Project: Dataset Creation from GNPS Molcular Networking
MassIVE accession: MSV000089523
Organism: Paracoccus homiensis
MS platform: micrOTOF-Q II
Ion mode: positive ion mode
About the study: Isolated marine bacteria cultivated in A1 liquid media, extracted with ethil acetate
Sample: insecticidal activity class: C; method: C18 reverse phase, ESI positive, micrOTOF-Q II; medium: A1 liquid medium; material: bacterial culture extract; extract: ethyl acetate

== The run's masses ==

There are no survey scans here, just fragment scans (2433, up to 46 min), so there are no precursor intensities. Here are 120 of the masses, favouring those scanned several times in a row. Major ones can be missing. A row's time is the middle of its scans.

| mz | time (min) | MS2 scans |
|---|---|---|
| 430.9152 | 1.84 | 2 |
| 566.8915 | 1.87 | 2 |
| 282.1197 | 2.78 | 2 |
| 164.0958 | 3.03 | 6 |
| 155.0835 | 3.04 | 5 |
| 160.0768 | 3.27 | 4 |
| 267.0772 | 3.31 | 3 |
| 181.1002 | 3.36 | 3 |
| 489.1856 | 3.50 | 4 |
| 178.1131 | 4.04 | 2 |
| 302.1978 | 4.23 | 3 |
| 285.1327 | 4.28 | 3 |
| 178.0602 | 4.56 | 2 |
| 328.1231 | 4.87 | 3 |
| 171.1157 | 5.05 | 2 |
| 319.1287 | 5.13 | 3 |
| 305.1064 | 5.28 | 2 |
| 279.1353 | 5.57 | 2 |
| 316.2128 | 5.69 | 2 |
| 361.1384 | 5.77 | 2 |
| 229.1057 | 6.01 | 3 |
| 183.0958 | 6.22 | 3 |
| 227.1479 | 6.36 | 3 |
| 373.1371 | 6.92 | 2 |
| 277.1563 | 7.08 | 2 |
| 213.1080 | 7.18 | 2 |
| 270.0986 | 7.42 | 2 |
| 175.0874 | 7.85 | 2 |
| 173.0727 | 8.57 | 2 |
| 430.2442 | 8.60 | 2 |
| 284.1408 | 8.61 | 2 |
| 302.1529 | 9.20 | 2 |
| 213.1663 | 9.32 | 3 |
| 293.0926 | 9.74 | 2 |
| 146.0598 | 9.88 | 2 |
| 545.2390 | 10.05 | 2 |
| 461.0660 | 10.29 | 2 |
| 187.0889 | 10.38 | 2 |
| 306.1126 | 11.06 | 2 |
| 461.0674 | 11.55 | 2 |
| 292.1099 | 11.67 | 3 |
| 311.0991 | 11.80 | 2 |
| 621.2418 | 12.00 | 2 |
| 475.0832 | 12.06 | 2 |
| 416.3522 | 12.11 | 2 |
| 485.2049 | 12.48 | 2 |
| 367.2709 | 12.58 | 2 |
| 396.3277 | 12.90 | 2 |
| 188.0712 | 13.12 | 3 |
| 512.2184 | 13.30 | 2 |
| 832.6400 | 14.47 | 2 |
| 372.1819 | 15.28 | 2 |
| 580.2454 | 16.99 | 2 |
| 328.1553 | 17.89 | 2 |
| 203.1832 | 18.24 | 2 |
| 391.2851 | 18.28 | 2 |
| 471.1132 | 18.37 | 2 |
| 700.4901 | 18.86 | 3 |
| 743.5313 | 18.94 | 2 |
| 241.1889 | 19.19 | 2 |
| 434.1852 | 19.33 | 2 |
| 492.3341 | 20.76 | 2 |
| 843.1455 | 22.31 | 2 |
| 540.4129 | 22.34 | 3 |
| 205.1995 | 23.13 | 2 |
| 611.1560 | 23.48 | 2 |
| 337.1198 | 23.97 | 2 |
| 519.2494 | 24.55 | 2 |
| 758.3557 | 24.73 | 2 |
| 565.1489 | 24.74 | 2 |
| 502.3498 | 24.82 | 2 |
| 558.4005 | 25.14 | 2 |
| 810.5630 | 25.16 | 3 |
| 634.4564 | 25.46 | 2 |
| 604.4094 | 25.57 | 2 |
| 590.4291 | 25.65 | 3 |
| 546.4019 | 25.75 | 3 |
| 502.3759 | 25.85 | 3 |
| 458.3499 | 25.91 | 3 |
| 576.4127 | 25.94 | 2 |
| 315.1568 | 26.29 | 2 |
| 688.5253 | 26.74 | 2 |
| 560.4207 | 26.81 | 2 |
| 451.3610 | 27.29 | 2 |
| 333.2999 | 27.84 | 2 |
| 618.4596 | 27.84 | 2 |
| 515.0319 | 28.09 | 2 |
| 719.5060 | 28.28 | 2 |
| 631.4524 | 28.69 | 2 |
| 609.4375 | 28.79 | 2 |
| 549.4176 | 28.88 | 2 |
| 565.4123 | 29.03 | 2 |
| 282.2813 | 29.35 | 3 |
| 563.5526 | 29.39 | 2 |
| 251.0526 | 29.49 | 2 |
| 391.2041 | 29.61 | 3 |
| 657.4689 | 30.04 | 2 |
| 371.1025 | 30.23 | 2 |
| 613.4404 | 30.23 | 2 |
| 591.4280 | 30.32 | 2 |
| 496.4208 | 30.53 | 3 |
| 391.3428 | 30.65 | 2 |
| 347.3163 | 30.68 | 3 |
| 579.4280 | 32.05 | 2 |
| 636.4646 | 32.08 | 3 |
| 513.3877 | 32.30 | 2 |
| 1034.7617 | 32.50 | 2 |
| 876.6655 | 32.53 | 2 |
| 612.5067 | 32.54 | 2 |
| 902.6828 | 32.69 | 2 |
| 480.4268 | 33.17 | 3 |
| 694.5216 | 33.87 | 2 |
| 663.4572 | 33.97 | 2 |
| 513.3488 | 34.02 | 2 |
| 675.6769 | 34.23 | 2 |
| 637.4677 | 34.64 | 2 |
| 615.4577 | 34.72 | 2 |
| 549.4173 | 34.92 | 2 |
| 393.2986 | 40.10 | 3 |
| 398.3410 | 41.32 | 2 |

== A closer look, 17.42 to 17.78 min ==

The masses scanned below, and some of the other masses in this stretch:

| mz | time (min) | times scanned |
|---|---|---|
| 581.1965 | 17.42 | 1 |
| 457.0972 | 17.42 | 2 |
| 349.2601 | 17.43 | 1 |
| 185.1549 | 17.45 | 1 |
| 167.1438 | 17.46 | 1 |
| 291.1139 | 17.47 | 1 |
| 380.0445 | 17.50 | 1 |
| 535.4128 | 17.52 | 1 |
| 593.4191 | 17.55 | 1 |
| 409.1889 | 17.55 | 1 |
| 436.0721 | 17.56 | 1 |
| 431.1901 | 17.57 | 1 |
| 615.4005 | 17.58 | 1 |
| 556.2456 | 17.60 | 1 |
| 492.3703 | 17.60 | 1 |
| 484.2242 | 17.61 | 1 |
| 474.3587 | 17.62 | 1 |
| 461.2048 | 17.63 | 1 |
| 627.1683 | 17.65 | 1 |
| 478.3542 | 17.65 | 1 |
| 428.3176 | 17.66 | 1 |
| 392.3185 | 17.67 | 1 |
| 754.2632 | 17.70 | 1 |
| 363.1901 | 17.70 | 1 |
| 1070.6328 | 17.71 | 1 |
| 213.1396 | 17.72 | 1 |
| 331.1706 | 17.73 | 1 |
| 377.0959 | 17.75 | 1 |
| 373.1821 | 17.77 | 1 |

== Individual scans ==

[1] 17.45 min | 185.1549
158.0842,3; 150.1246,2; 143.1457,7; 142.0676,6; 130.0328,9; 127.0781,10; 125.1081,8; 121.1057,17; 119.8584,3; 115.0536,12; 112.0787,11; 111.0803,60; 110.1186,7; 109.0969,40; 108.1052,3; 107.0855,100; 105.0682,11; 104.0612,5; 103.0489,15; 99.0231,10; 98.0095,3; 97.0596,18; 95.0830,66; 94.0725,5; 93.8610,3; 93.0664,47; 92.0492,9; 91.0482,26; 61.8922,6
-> C11H21O2+; most likely C11H20O2 as [M+H]+. No structure assigned. Much of the strong signal is not assigned to this ion.

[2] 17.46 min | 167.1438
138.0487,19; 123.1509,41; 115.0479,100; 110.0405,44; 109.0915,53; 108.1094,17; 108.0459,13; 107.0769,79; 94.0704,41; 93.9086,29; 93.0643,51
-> Ion formula probably C11H19O+. Much of the strong signal is not assigned to this ion.

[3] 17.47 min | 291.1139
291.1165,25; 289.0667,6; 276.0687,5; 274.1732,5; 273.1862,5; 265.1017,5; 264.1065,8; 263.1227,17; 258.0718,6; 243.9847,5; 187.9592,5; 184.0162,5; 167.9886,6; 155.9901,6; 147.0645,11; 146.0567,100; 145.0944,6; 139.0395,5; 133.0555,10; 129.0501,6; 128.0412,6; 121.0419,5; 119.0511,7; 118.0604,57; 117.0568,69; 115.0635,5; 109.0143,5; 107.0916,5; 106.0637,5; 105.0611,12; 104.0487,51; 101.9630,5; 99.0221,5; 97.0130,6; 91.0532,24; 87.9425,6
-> Ion formula probably C18H15N2O2+.

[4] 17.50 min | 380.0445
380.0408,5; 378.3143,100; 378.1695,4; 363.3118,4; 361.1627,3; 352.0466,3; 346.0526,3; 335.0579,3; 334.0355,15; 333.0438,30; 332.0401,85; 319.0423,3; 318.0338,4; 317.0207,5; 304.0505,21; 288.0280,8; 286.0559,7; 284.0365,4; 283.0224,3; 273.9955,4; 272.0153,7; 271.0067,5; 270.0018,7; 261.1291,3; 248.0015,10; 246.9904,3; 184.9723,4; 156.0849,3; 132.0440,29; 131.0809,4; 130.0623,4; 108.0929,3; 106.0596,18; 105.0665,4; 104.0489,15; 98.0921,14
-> Precursor loses CH2O2 to 334.0355, CH4S to 332.0401, C5H8O4 to 248.0015. Small ions: 104.0489 C7H6N+. Formula: undetermined. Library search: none.

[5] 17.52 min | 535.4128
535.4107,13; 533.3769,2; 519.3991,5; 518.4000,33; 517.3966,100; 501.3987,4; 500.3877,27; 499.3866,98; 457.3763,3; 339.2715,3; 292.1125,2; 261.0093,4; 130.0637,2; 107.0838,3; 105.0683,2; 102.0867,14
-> Precursor loses H2O to 517.3966, 2 H2O to 499.3866. Formula: undetermined. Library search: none.

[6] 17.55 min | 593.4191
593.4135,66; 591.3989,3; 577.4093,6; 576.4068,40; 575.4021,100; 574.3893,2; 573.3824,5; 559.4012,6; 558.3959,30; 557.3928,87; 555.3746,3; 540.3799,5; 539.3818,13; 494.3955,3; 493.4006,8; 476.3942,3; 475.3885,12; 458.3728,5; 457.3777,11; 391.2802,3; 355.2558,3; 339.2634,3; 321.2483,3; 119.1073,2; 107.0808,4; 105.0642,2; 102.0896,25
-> Precursor loses H2O to 575.4021, 2 H2O to 557.3928, 3 H2O to 539.3818. Formula: undetermined. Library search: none.

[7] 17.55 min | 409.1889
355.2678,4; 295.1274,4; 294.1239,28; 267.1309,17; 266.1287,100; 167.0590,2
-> Ion formula probably C22H25N4O4+. Confidence 0.57.

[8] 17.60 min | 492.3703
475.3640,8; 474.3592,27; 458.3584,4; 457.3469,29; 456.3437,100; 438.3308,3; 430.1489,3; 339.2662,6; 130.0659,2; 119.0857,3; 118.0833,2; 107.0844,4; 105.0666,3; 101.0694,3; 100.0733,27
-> Ion formula probably C29H50NO5+. Another ion of the same compound would help confirm this. Confidence 0.73.
Peaks:
  107.0844 = C8H11+
  456.3437 = C29H46NO3+ (loss of 2 H2O)

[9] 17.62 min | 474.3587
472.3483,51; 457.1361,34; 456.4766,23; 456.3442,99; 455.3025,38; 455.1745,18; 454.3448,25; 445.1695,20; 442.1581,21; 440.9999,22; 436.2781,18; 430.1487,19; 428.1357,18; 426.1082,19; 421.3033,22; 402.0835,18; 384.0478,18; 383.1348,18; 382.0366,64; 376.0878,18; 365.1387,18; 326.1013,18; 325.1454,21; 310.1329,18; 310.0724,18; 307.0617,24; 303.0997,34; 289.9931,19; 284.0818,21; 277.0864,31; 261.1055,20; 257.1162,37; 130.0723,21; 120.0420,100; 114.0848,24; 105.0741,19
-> Ion formula probably C29H48NO4+. Much of the strong signal is not assigned to this ion.

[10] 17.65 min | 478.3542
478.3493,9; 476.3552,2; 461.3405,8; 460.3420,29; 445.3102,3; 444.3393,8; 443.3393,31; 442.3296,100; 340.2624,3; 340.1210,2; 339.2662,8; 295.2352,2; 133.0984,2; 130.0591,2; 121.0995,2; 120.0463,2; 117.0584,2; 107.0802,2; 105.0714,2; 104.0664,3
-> Precursor loses H2O to 460.3420, 2 H2O to 442.3296. Formula: undetermined. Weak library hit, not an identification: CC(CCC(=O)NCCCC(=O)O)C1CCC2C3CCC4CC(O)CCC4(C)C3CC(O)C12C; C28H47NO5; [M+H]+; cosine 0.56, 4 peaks.

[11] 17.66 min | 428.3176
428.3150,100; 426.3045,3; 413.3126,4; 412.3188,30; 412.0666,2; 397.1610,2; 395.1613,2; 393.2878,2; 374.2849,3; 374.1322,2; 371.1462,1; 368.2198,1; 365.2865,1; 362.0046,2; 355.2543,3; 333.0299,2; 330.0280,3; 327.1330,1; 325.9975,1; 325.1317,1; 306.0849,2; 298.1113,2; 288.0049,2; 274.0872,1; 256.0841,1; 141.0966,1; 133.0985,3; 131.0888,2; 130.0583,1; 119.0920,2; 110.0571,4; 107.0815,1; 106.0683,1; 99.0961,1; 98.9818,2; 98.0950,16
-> The ion is C27H42NO3+.

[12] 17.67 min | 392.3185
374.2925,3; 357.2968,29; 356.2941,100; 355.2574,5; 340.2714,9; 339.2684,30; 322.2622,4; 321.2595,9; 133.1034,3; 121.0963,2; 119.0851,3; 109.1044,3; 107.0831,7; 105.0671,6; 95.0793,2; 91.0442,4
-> C24H42NO3+; most likely C24H41NO3 as [M+H]+. No structure assigned. Confidence 0.97. Likely class: Steroids and steroid derivatives.
Peaks:
  339.2684 = C24H35O+ (loss of 2 H2O + NH3)
  356.2941 = C24H38NO+ (loss of 2 H2O)
Chance of each structure for C24H41NO3 [M+H]+:
  CC(CCC(N)=O)C1CCC2C3CCC4CC(O)CCC4(C)C3CC(O)C12C (0.18)
  CC(CCC(N)=O)C1CCC2C3C(O)CC4CC(O)CCC4(C)C3CCC12C (0.11)
  CC(CCC(N)=O)C1CCC2C3CC(O)C4CC(O)CCC4(C)C3CCC12C (in silico) (0.04)
  not listed (0.67)

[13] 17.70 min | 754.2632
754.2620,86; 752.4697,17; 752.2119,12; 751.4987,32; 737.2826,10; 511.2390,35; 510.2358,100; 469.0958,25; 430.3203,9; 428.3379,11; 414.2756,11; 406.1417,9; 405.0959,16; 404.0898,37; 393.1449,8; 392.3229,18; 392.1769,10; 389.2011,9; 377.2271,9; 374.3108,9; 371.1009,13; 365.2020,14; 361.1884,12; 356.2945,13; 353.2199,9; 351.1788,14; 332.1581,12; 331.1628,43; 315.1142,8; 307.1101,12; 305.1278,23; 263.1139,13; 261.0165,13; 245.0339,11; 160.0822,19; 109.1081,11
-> Formula: undetermined. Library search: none.

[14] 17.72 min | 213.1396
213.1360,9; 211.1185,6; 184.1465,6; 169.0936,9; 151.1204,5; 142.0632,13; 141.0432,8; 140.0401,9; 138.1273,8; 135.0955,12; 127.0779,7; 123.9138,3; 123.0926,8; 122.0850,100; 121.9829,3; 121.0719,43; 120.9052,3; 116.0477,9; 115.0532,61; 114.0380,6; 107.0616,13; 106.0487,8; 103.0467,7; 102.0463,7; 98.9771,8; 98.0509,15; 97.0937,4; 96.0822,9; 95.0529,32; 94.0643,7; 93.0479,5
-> Ion formula probably C14H17N2+. The call may need more than this one scan.

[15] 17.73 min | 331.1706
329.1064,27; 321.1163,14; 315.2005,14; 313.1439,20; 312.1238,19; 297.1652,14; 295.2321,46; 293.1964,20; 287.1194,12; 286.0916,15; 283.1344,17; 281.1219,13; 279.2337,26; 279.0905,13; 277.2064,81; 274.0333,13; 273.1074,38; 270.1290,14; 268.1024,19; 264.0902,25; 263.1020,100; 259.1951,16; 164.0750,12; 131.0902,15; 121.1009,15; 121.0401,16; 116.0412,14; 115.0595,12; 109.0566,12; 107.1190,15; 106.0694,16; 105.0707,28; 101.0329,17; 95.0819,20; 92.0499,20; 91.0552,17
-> Small ions: 121.1009 C9H13+, 92.0499 C6H6N+. Formula: undetermined. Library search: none.

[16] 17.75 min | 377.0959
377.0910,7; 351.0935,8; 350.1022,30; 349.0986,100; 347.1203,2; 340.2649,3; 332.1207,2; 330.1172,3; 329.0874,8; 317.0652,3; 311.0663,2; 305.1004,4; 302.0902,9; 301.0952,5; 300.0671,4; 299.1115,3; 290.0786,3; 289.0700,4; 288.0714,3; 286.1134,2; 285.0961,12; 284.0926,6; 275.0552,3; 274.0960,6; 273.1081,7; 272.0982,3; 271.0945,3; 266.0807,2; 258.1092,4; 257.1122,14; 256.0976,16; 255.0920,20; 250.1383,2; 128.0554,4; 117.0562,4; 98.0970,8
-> Precursor loses CO to 349.0986. Small ions: 98.0970 C6H12N+. Formula: undetermined. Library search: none.

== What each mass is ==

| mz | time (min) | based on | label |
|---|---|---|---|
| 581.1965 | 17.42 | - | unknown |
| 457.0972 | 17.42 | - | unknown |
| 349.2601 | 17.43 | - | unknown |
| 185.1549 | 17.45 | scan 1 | probably C11H20O2 [M+H]+ (the spectrum may be mixed) |
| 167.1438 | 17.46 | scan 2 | tentatively C11H19O+ (the spectrum may be mixed) |
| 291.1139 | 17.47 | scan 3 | tentatively C18H15N2O2+ |
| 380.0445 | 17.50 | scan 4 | unknown |
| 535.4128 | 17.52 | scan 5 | unknown |
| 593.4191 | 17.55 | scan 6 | unknown |
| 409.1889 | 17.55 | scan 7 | tentatively C22H25N4O4+ |
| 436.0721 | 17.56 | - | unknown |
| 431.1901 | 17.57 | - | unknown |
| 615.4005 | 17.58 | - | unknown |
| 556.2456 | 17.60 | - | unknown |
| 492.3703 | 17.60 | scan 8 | tentatively C29H50NO5+ |
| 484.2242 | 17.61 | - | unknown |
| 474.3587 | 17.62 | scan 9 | tentatively C29H48NO4+ (the spectrum may be mixed) |
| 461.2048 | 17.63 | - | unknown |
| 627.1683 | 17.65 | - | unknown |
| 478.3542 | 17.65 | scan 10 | unknown |
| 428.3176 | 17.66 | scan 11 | probably C27H42NO3+ |
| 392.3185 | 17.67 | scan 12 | probably C24H41NO3 [M+H]+ |
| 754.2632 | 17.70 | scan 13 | unknown |
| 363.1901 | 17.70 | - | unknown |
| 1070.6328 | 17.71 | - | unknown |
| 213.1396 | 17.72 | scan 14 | tentatively C14H17N2+ |
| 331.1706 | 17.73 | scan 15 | unknown |
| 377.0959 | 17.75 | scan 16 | unknown |
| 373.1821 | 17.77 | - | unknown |